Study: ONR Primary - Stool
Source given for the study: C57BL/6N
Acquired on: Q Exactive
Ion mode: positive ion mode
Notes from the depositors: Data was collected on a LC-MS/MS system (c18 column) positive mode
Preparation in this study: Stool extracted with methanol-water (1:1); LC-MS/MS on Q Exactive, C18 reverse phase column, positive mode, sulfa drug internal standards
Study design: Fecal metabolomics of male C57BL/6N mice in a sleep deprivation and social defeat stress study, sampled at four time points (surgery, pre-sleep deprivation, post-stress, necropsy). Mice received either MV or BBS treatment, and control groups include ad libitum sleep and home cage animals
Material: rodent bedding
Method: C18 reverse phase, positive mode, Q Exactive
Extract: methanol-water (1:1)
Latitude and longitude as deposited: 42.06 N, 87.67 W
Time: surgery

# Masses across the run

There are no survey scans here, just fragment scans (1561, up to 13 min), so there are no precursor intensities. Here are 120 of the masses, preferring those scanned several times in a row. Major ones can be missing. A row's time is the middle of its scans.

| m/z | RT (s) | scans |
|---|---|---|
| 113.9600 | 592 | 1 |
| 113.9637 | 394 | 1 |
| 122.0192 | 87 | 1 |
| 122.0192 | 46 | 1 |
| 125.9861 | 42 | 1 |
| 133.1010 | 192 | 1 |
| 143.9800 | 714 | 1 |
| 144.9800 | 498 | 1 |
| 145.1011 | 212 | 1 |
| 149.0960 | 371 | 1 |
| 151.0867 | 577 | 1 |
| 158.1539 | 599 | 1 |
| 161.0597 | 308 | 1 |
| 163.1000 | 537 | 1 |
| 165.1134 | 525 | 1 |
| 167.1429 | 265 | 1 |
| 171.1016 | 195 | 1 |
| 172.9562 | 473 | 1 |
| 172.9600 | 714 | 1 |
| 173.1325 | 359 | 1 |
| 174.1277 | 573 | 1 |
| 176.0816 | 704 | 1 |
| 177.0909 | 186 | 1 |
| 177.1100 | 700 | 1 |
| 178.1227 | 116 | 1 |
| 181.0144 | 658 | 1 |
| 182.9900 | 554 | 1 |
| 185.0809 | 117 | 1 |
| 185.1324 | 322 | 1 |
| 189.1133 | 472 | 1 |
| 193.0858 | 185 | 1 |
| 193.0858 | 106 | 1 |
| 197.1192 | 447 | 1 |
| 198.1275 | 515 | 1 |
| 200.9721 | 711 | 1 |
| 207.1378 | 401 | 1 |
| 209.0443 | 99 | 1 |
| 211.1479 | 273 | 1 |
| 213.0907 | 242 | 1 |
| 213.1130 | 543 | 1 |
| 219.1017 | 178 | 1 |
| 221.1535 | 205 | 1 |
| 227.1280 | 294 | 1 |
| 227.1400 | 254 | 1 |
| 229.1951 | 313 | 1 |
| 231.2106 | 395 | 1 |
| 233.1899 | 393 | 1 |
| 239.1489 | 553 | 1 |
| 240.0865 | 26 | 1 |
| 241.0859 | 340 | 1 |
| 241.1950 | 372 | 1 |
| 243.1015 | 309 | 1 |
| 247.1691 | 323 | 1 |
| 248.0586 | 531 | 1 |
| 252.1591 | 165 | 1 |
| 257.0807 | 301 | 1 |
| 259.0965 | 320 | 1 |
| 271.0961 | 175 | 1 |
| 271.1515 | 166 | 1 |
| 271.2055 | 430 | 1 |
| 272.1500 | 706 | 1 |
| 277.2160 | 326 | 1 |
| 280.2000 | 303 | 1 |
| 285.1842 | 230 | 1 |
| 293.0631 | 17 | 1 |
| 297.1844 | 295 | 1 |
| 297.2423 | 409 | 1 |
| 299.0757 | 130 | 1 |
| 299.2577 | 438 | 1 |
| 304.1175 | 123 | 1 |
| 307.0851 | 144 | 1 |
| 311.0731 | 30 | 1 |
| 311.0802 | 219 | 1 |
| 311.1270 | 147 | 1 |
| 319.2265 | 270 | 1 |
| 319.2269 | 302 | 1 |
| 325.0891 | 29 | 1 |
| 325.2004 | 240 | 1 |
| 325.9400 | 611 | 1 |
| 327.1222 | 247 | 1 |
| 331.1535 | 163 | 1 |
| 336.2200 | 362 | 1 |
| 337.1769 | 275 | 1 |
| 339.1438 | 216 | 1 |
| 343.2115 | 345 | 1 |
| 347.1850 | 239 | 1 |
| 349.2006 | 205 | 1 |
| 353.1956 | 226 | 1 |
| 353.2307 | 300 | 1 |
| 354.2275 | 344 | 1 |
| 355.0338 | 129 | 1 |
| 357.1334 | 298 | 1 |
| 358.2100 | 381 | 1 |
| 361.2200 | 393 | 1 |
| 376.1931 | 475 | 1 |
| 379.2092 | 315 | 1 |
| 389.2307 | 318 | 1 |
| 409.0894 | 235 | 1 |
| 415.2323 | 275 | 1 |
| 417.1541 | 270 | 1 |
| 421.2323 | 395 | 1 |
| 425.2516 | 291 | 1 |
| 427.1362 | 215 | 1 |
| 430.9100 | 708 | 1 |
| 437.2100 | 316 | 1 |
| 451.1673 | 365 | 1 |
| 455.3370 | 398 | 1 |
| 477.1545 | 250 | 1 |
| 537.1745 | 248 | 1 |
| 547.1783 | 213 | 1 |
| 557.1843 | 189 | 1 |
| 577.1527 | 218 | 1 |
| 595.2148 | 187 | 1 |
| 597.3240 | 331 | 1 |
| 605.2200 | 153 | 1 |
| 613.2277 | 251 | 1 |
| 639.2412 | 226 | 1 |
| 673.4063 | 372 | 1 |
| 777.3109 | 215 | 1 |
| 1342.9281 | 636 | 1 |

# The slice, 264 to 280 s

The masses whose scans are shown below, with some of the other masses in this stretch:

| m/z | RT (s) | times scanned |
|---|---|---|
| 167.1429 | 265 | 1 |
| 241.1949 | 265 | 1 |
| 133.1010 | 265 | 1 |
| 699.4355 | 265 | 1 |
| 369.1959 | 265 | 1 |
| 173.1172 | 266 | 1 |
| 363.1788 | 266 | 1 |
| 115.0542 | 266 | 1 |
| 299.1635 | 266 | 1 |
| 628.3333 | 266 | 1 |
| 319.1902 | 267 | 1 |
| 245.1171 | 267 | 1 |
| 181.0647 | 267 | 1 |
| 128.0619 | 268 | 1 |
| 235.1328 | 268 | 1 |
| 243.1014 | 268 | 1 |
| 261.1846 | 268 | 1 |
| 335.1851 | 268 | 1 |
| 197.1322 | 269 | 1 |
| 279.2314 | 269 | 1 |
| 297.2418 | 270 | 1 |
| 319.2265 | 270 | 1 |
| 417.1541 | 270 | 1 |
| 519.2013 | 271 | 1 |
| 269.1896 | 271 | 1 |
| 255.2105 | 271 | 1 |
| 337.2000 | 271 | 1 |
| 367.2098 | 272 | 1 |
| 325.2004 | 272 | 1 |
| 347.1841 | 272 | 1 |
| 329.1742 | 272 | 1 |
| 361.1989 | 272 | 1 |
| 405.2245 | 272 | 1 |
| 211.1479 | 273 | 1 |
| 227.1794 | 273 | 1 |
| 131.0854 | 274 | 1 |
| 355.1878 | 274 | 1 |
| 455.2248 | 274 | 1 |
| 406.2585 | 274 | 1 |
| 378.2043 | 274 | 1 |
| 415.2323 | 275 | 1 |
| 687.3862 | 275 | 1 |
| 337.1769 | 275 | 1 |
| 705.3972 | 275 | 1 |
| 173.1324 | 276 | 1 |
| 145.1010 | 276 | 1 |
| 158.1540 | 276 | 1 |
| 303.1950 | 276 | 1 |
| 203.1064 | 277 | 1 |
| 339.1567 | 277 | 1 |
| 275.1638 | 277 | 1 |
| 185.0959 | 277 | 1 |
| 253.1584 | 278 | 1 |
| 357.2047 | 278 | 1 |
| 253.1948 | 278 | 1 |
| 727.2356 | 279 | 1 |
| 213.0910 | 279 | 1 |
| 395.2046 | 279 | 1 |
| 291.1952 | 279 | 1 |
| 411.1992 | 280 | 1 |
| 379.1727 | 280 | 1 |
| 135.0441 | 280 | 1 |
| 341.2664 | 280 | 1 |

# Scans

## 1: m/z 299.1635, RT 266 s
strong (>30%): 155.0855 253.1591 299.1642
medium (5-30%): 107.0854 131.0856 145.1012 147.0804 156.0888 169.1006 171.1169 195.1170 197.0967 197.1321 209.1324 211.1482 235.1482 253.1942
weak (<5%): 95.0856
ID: Ion formula C19H23O3+; adduct and structure open. Confidence 1.00.
Annotated peaks: 299.1642 = C19H23O3+ precursor; 253.1591 = C18H21O+ loss of CH2O2; 235.1482 = C18H19+ loss of CH2O2 + H2O; 211.1482 = C16H19+ loss of C3H4O3; 209.1324 = C16H17+ loss of C3H6O3; 197.1321 = C15H17+; 197.0967 = C14H13O+; 195.1170 = C15H15+; 171.1169 = C13H15+; 169.1006 = C13H13+; 155.0855 = C12H11+; 147.0804 = C10H11O+; 145.1012 = C11H13+; 131.0856 = C10H11+; 107.0854 = C8H11+; 95.0856 = C7H11+

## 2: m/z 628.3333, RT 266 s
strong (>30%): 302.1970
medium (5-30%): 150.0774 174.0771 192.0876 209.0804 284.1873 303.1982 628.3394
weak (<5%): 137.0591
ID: Fragments with one fitting formula: 174.0771 C8H8N5+, 150.0774 C6H8N5+. Ranked ion formulas (unconfirmed): C32H46N5O8+, score 0.10.

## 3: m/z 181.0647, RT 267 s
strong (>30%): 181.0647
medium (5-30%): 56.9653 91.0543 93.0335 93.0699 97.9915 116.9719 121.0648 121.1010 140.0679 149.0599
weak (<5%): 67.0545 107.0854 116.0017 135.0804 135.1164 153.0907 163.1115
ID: Best ion formula, uncertain: C13H9O+.

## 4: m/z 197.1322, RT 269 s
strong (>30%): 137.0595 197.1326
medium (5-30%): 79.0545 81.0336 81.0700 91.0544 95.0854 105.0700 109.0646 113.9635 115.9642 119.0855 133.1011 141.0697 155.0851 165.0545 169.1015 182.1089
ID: Ion formula C15H17+; adduct and structure open. Confidence 0.99.
Annotated peaks: 197.1326 = C15H17+ precursor; 182.1089 = C14H14+•; 169.1015 = C13H13+ loss of C2H4; 155.0851 = C12H11+ loss of C3H6; 141.0697 = C11H9+ loss of C4H8; 133.1011 = C10H13+ loss of C5H4; 119.0855 = C9H11+ loss of C6H6; 105.0700 = C8H9+ loss of C7H8; 95.0854 = C7H11+; 91.0544 = C7H7+; 81.0700 = C6H9+; 79.0545 = C6H7+

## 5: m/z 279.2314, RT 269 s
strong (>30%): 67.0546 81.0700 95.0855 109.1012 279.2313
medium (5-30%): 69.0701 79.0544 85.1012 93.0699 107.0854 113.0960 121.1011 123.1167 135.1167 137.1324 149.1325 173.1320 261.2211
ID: Ion formula C18H31O2+; adduct and structure open. Confidence 1.00. Class: Fatty Acyls.
Annotated peaks: 279.2313 = C18H31O2+ precursor; 261.2211 = C18H29O+ loss of H2O; 149.1325 = C11H17+; 137.1324 = C10H17+; 135.1167 = C10H15+; 123.1167 = C9H15+; 121.1011 = C9H13+; 113.0960 = C7H13O+; 109.1012 = C8H13+; 107.0854 = C8H11+; 95.0855 = C7H11+; 93.0699 = C7H9+; 85.1012 = C6H13+; 81.0700 = C6H9+; 79.0544 = C6H7+; 69.0701 = C5H9+; 67.0546 = C5H7+

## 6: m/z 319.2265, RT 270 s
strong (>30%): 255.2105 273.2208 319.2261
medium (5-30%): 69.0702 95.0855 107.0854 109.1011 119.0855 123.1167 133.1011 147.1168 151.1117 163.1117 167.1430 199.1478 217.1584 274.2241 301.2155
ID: Ion formula C20H31O3+; adduct and structure open. Confidence 1.00. Class: Prenol lipids.
Annotated peaks: 319.2261 = C20H31O3+ precursor; 301.2155 = C20H29O2+ loss of H2O; 273.2208 = C19H29O+ loss of CH2O2; 255.2105 = C19H27+ loss of CH2O2 + H2O; 217.1584 = C15H21O+; 199.1478 = C15H19+; 167.1430 = C11H19O+; 163.1117 = C11H15O+; 151.1117 = C10H15O+; 147.1168 = C11H15+; 133.1011 = C10H13+; 123.1167 = C9H15+; 119.0855 = C9H11+; 109.1011 = C8H13+; 107.0854 = C8H11+; 95.0855 = C7H11+; 69.0702 = C5H9+

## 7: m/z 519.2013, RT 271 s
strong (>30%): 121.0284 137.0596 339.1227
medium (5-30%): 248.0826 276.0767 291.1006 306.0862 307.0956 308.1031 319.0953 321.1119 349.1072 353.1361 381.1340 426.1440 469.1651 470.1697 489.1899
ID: Losses from the precursor: CH2O to 489.1899.

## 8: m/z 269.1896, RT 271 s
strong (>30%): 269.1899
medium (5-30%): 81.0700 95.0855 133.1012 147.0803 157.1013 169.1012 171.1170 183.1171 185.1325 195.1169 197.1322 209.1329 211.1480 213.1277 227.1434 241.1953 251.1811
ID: Ion formula C19H25O+; adduct and structure open. Confidence 1.00.
Annotated peaks: 269.1899 = C19H25O+ precursor; 241.1953 = C18H25+ loss of CO; 227.1434 = C16H19O+ loss of C3H6; 213.1277 = C15H17O+ loss of C4H8; 211.1480 = C16H19+ loss of C3H6O; 209.1329 = C16H17+ loss of C3H8O; 197.1322 = C15H17+ loss of C4H8O; 195.1169 = C15H15+ loss of C4H10O; 185.1325 = C14H17+ loss of C5H8O; 183.1171 = C14H15+ loss of C5H10O; 171.1170 = C13H15+ loss of C6H10O; 169.1012 = C13H13+; 157.1013 = C12H13+; 147.0803 = C10H11O+; 133.1012 = C10H13+; 95.0855 = C7H11+; 81.0700 = C6H9+

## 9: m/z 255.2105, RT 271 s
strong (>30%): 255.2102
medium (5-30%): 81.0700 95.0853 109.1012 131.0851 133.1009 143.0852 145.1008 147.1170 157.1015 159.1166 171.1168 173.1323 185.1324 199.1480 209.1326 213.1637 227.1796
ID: Ion formula C19H27+; adduct and structure open. Confidence 1.00.
Annotated peaks: 255.2102 = C19H27+ precursor; 227.1796 = C17H23+ loss of C2H4; 213.1637 = C16H21+ loss of C3H6; 199.1480 = C15H19+ loss of C4H8; 185.1324 = C14H17+ loss of C5H10; 173.1323 = C13H17+ loss of C6H10; 171.1168 = C13H15+ loss of C6H12; 159.1166 = C12H15+ loss of C7H12; 157.1015 = C12H13+ loss of C7H14; 147.1170 = C11H15+; 145.1008 = C11H13+; 143.0852 = C11H11+; 133.1009 = C10H13+; 131.0851 = C10H11+; 109.1012 = C8H13+; 95.0853 = C7H11+; 81.0700 = C6H9+

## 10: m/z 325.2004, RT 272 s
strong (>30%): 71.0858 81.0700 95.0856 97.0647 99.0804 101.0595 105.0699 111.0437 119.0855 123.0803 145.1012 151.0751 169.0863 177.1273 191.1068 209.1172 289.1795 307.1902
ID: Ion formula C18H29O5+; adduct and structure open. Confidence 1.00.
Annotated peaks: 307.1902 = C18H27O4+ loss of H2O; 289.1795 = C18H25O3+ loss of 2 H2O; 209.1172 = C12H17O3+; 191.1068 = C12H15O2+; 177.1273 = C12H17O+; 169.0863 = C9H13O3+; 151.0751 = C9H11O2+; 145.1012 = C11H13+; 123.0803 = C8H11O+; 119.0855 = C9H11+; 111.0437 = C6H7O2+; 105.0699 = C8H9+; 101.0595 = C5H9O2+; 99.0804 = C6H11O+; 97.0647 = C6H9O+; 95.0856 = C7H11+; 81.0700 = C6H9+; 71.0858 = C5H11+

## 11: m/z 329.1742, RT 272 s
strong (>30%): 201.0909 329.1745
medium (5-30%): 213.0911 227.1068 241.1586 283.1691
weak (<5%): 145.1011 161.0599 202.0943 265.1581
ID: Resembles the [M+H]+ spectrum of 1,4a-dimethyl-9-oxo-7-propan-2-yl-3,4,10,10a-tetrahydro-2H-phenanthrene-1-carboxylic acid (CC(C)c1ccc2c(c1)C(=O)CC1C(C)(C(=O)O)CCCC21C, m/z 315.1955); the precursor differs by +O -H2. Formula C20H24O4, [M+H]+. Probably CH2 oxidized to a carbonyl; the site is not known. Treat the relationship as a lead only.
Annotated peaks: 329.1745 = C20H25O4+ precursor; 283.1691 = C19H23O2+ loss of CH2O2; 265.1581 = C19H21O+ loss of CH2O2 + H2O; 241.1586 = C17H21O+ loss of C3H4O3; 227.1068 = C15H15O2+; 213.0911 = C14H13O2+; 201.0909 = C13H13O2+; 161.0599 = C10H9O2+

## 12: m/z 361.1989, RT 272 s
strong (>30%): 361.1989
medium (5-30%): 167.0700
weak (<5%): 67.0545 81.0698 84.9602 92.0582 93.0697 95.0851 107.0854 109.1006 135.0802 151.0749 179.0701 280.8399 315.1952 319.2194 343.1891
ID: Losses from the precursor: H2O to 343.1891. Fragments with one fitting formula: 135.0802 C9H11O+, 107.0854 C8H11+, 95.0851 C7H11+, 93.0697 C7H9+, 81.0698 C6H9+, 67.0545 C5H7+. Ranked ion formulas (unconfirmed): C19H30NaO5+, score 0.08.

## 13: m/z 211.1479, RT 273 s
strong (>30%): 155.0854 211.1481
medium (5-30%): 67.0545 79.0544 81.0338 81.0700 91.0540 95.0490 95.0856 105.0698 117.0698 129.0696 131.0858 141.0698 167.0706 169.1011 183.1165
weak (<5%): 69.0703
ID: Ion formula C16H19+; adduct and structure open. Confidence 0.98.
Annotated peaks: 211.1481 = C16H19+ precursor; 183.1165 = C14H15+ loss of C2H4; 169.1011 = C13H13+ loss of C3H6; 155.0854 = C12H11+ loss of C4H8; 141.0698 = C11H9+ loss of C5H10; 131.0858 = C10H11+ loss of C6H8; 129.0696 = C10H9+ loss of C6H10; 117.0698 = C9H9+ loss of C7H10; 105.0698 = C8H9+; 95.0856 = C7H11+; 91.0540 = C7H7+; 81.0700 = C6H9+; 79.0544 = C6H7+; 69.0703 = C5H9+; 67.0545 = C5H7+

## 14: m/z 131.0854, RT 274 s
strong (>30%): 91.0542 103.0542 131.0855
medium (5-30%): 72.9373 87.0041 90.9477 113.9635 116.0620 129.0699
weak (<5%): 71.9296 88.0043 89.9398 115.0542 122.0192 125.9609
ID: Ion formula C10H11+; adduct and structure open. Confidence 0.94.
Annotated peaks: 131.0855 = C10H11+ precursor; 116.0620 = C9H8+•; 115.0542 = C9H7+ loss of CH4; 103.0542 = C8H7+ loss of C2H4; 91.0542 = C7H7+ loss of C3H4

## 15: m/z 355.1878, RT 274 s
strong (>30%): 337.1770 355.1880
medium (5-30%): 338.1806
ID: Ion C20H28NaO4+, likely [M+Na]+ of C20H28O4; structure open. Confidence 0.97.
Possible structures for C20H28O4 [M+Na]+ (probability): CC(C)(O)c1ccc2c(c1)C(O)CC1C(C)(C(=O)O)CCCC21C (0.09); Horminone, CC(C)C1=C(O)C2=C(C(=O)C1=O)C1(C)CCCC(C)(C)C1CC2O (0.06); Jatrointelone L from S.guyanensis, CC1CC2C(CCC3(C)OC3C3=C(C1=O)C(O)C(C)C3=O)C2(C)C (0.04); not listed (0.81)
Annotated peaks: 355.1880 = C20H28NaO4+ precursor; 337.1770 = C20H26NaO3+ loss of H2O

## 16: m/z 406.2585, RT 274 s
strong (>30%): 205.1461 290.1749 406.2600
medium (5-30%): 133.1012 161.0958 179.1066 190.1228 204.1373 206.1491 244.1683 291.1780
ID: Ranked ion formulas (unconfirmed): C23H36NO5+, score 0.76. If C23H36NO5+: assigned product ions: 290.1749 C17H24NO3+, 204.1373 C13H18NO+, 190.1228 C12H16NO+, 179.1066 C11H15O2+, 161.0958 C11H13O+, 133.1012 C10H13+.

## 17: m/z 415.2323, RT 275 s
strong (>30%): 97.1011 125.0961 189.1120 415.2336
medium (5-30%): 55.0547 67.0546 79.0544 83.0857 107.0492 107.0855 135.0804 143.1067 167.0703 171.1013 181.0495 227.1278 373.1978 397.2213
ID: Ion formula C21H35O8+; adduct and structure open. Confidence 0.94.
Annotated peaks: 415.2336 = C21H35O8+ precursor; 397.2213 = C21H33O7+ loss of H2O; 227.1278 = C12H19O4+; 189.1120 = C9H17O4+; 181.0495 = C9H9O4+; 171.1013 = C9H15O3+; 167.0703 = C9H11O3+; 143.1067 = C8H15O2+; 135.0804 = C9H11O+; 125.0961 = C8H13O+; 107.0855 = C8H11+; 107.0492 = C7H7O+; 97.1011 = C7H13+; 83.0857 = C6H11+; 79.0544 = C6H7+; 67.0546 = C5H7+; 55.0547 = C4H7+

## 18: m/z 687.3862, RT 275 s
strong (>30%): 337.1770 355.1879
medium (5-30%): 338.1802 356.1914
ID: Appears at about the same time as scan 15, and together they fit one molecule, C20H28O4, as [M+Na]+ there and [2M+Na]+ here. So this ion is probably C40H56NaO8+.
Annotated peaks: 355.1879 = C20H28NaO4+; 337.1770 = C20H26NaO3+

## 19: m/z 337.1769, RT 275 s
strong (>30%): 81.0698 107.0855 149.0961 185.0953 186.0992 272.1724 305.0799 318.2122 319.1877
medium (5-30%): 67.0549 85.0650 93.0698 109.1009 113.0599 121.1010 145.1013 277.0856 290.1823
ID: Fragments with one fitting formula: 149.0961 C10H13O+, 145.1013 C11H13+, 121.1010 C9H13+, 113.0599 C6H9O2+, 109.1009 C8H13+, 107.0855 C8H11+, 93.0698 C7H9+, 85.0650 C5H9O+, 81.0698 C6H9+.

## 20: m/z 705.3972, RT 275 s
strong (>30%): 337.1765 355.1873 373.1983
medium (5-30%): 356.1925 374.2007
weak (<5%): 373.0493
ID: Best ion formula, uncertain: C40H58NaO9+. Another ion of the same compound would help confirm this. Confidence 0.81.
Annotated peaks: 373.1983 = C20H30NaO5+; 355.1873 = C20H28NaO4+; 337.1765 = C20H26NaO3+

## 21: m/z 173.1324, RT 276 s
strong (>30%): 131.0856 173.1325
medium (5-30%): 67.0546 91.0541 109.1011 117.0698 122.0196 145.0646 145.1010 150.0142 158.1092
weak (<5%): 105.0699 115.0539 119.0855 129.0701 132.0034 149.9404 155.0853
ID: Ion formula C13H17+; adduct and structure open. Confidence 1.00.
Possible structures (probability): 4,6,7-trimethyl-1,2,3,4-tetrahydronaphthalen-1-ol, Cc1cc2c(cc1C)C(O)CCC2C as [M+H-H2O]+ (0.10); 2,2,4,7-tetramethyl-1,3-dihydroinden-1-ol, Cc1ccc(C)c2c1CC(C)(C)C2O as [M+H-H2O]+ (0.04); 1,1,6-Trimethyl-1,2-dihydronaphthalene, Cc1ccc2c(c1)C=CCC2(C)C as [M+H]+ (0.03); not listed (0.83)
Annotated peaks: 173.1325 = C13H17+ precursor; 158.1092 = C12H14+•; 145.1010 = C11H13+ loss of C2H4; 131.0856 = C10H11+ loss of C3H6; 129.0701 = C10H9+ loss of C3H8; 119.0855 = C9H11+ loss of C4H6; 117.0698 = C9H9+ loss of C4H8; 115.0539 = C9H7+ loss of C4H10; 109.1011 = C8H13+ loss of C5H4; 105.0699 = C8H9+ loss of C5H8; 91.0541 = C7H7+ loss of C6H10; 67.0546 = C5H7+

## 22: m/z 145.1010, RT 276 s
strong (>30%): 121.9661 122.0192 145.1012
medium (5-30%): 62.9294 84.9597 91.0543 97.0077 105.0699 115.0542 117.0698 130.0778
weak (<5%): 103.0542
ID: Ion formula C11H13+; adduct and structure open. This scan alone may not settle the call. Much of the strong signal is not assigned to this ion.

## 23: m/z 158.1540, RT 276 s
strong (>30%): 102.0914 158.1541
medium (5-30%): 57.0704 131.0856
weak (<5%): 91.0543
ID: Ion C9H20NO+, likely [M+H]+ of C9H19NO; structure open. This scan alone may not settle the call. Confidence 0.76.
Annotated peaks: 158.1541 = C9H20NO+ precursor; 102.0914 = C5H12NO+ loss of C4H8; 57.0704 = C4H9+

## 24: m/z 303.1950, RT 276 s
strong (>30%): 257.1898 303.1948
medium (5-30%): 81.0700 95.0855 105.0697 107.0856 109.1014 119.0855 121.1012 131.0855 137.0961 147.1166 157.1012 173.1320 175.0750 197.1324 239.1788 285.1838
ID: Ion formula C19H27O3+; adduct and structure open. Confidence 1.00.
Annotated peaks: 303.1948 = C19H27O3+ precursor; 257.1898 = C18H25O+ loss of CH2O2; 239.1788 = C18H23+ loss of CH2O2 + H2O; 197.1324 = C15H17+; 175.0750 = C11H11O2+; 173.1320 = C13H17+; 157.1012 = C12H13+; 147.1166 = C11H15+; 137.0961 = C9H13O+; 131.0855 = C10H11+; 121.1012 = C9H13+; 119.0855 = C9H11+; 109.1014 = C8H13+; 107.0856 = C8H11+; 105.0697 = C8H9+; 95.0855 = C7H11+; 81.0700 = C6H9+

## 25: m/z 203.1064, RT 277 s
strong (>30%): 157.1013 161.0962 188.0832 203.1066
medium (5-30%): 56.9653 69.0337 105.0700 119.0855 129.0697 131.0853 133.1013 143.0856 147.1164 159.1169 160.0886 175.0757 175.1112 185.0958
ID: Ion formula C13H15O2+; adduct and structure open. Confidence 0.96.
Annotated peaks: 203.1066 = C13H15O2+ precursor; 188.0832 = C12H12O2+•; 185.0958 = C13H13O+ loss of H2O; 175.1112 = C12H15O+ loss of CO; 175.0757 = C11H11O2+ loss of C2H4; 161.0962 = C11H13O+ loss of C2H2O; 160.0886 = C11H12O+•; 159.1169 = C12H15+ loss of CO2; 157.1013 = C12H13+ loss of CH2O2; 147.1164 = C11H15+ loss of C2O2; 143.0856 = C11H11+ loss of C2H4O2; 133.1013 = C10H13+ loss of C3H2O2; 131.0853 = C10H11+ loss of C3H4O2; 129.0697 = C10H9+ loss of C3H6O2; 119.0855 = C9H11+ loss of C4H4O2; 105.0700 = C8H9+ loss of C5H6O2; 69.0337 = C4H5O+

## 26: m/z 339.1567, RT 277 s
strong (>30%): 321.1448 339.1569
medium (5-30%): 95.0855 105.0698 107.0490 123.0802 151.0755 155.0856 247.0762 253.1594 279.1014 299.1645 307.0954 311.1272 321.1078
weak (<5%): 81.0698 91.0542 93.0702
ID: Fragments with one fitting formula: 155.0856 C12H11+, 151.0755 C9H11O2+, 123.0802 C8H11O+, 107.0490 C7H7O+, 105.0698 C8H9+, 95.0855 C7H11+.

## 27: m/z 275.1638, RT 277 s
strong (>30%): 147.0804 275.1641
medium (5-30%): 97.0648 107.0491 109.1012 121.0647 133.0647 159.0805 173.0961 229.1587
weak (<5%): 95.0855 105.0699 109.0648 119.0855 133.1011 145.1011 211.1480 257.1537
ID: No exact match. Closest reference: 7-hydroxy-1,4a-dimethyl-9-oxo-7-propan-2-yl-2,3,4,4b,5,6,10,10a-octahydrophenanthrene-1-carboxylic acid, CC(C)C1(O)C=C2C(=O)CC3C(C)(C(=O)O)CCCC3(C)C2CC1 ([M+H-H2O]+ 317.2111), shifted by -42.0470 (-C3H6). Ion formula C17H23O3+. The link is tentative.
Annotated peaks: 275.1641 = C17H23O3+ precursor; 257.1537 = C17H21O2+ loss of H2O; 229.1587 = C16H21O+ loss of CH2O2; 211.1480 = C16H19+ loss of CH2O2 + H2O; 173.0961 = C12H13O+; 159.0805 = C11H11O+; 147.0804 = C10H11O+; 145.1011 = C11H13+; 133.1011 = C10H13+; 133.0647 = C9H9O+; 121.0647 = C8H9O+; 119.0855 = C9H11+; 109.1012 = C8H13+; 107.0491 = C7H7O+; 105.0699 = C8H9+; 97.0648 = C6H9O+; 95.0855 = C7H11+

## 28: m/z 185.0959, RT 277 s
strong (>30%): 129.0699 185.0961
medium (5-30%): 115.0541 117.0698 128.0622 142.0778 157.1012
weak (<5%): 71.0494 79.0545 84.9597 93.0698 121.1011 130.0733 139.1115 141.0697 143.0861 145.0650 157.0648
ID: Ion formula C13H13O+; adduct and structure open. Confidence 1.00.
Annotated peaks: 185.0961 = C13H13O+ precursor; 157.1012 = C12H13+ loss of CO; 157.0648 = C11H9O+ loss of C2H4; 145.0650 = C10H9O+ loss of C3H4; 143.0861 = C11H11+ loss of C2H2O; 142.0778 = C11H10+•; 141.0697 = C11H9+ loss of C2H4O; 129.0699 = C10H9+ loss of C3H4O; 128.0622 = C10H8+•; 117.0698 = C9H9+ loss of C4H4O; 115.0541 = C9H7+ loss of C4H6O; 93.0698 = C7H9+ loss of C6H4O; 79.0545 = C6H7+; 71.0494 = C4H7O+

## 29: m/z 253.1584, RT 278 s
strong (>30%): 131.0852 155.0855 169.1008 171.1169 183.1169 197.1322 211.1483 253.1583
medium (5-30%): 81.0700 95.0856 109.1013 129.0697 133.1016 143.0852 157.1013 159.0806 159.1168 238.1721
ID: Ion formula C18H21O+; adduct and structure open. Confidence 1.00.
Annotated peaks: 253.1583 = C18H21O+ precursor; 211.1483 = C16H19+ loss of C2H2O; 197.1322 = C15H17+ loss of C3H4O; 183.1169 = C14H15+ loss of C4H6O; 171.1169 = C13H15+ loss of C5H6O; 169.1008 = C13H13+ loss of C5H8O; 159.1168 = C12H15+ loss of C6H6O; 159.0806 = C11H11O+ loss of C7H10; 157.1013 = C12H13+ loss of C6H8O; 155.0855 = C12H11+ loss of C6H10O; 143.0852 = C11H11+; 133.1016 = C10H13+; 131.0852 = C10H11+; 129.0697 = C10H9+; 109.1013 = C8H13+; 95.0856 = C7H11+; 81.0700 = C6H9+

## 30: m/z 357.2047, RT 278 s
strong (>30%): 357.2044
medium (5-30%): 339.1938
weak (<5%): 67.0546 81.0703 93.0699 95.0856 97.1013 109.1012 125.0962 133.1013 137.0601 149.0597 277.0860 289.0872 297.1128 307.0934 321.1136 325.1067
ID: Best ion formula, uncertain: C20H30NaO4+. Another ion of the same compound would help confirm this. Confidence 0.57.
Annotated peaks: 357.2044 = C20H30NaO4+ precursor; 339.1938 = C20H28NaO3+ loss of H2O; 149.0597 = C9H9O2+; 137.0601 = C8H9O2+; 133.1013 = C10H13+; 125.0962 = C8H13O+; 109.1012 = C8H13+; 97.1013 = C7H13+; 95.0856 = C7H11+; 93.0699 = C7H9+; 81.0703 = C6H9+; 67.0546 = C5H7+

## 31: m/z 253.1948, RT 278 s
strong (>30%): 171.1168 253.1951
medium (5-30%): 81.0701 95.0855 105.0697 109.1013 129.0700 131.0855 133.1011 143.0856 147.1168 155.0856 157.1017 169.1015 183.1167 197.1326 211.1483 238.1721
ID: Ion formula C19H25+; adduct and structure open. Confidence 1.00.
Annotated peaks: 253.1951 = C19H25+ precursor; 238.1721 = C18H22+•; 211.1483 = C16H19+ loss of C3H6; 197.1326 = C15H17+ loss of C4H8; 183.1167 = C14H15+ loss of C5H10; 171.1168 = C13H15+ loss of C6H10; 169.1015 = C13H13+ loss of C6H12; 157.1017 = C12H13+ loss of C7H12; 155.0856 = C12H11+ loss of C7H14; 147.1168 = C11H15+; 143.0856 = C11H11+; 133.1011 = C10H13+; 131.0855 = C10H11+; 129.0700 = C10H9+; 109.1013 = C8H13+; 105.0697 = C8H9+; 95.0855 = C7H11+; 81.0701 = C6H9+

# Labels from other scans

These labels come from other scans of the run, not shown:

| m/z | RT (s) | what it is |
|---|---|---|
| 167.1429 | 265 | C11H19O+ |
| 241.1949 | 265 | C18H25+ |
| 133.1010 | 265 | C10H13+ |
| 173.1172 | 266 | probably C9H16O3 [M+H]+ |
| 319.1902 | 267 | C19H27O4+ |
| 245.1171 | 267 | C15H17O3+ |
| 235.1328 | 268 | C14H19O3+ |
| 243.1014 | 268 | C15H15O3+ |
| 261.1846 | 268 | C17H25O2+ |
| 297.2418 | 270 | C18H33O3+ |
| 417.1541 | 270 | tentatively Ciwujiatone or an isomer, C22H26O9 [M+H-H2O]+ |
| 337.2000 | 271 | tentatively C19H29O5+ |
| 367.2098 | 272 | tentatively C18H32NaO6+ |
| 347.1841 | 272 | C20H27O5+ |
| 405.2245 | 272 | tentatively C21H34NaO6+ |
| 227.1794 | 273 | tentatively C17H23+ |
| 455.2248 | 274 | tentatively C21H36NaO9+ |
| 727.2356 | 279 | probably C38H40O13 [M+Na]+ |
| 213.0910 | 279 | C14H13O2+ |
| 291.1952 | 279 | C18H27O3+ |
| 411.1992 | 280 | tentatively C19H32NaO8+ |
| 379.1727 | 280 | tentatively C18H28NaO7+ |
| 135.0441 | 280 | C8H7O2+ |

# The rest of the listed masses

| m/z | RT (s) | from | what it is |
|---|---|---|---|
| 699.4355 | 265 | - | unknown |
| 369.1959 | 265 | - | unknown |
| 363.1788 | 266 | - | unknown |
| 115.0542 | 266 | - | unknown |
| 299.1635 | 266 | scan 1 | C19H23O3+ |
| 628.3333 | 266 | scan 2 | unknown |
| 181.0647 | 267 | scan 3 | tentatively C13H9O+ |
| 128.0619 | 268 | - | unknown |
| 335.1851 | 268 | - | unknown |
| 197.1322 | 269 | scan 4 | C15H17+ |
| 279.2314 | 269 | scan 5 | C18H31O2+ |
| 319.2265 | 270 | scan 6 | C20H31O3+ |
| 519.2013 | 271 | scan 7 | unknown |
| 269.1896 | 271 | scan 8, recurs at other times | C19H25O+ (perhaps background, or a peak's tail) |
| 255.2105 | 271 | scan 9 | C19H27+ |
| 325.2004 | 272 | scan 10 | C18H29O5+ |
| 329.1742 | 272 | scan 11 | probably C20H24O4 [M+H]+ |
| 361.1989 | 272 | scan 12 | unknown |
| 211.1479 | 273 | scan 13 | C16H19+ |
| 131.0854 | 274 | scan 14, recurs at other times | C10H11+ (perhaps background, or a peak's tail) |
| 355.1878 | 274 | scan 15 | probably C20H28O4 [M+Na]+ |
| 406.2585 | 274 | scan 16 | unknown |
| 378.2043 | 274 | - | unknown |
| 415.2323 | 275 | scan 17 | C21H35O8+ |
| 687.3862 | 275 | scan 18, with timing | probably [2M+Na]+ of the molecule that gives 355.1878 (C20H28O4) |
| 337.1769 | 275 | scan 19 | unknown |
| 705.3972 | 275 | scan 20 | tentatively C40H58NaO9+ |
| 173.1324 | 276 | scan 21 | C13H17+ |
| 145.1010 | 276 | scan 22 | probably C11H13+ (the spectrum may be mixed) |
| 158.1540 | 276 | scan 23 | probably C9H19NO [M+H]+ |
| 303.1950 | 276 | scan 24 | C19H27O3+ |
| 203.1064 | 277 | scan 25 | C13H15O2+ |
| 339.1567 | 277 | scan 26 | unknown |
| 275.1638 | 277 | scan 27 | C17H23O3+ |
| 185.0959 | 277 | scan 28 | C13H13O+ |
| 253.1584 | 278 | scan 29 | C18H21O+ |
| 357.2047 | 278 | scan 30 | tentatively C20H30NaO4+ |
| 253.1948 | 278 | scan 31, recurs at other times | C19H25+ (perhaps background, or a peak's tail) |
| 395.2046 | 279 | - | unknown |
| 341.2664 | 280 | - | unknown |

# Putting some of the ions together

- At 274 s, 2 masses probably come from one molecule, C20H28O4: 355.1878 [M+Na]+ and 687.3862 [2M+Na]+.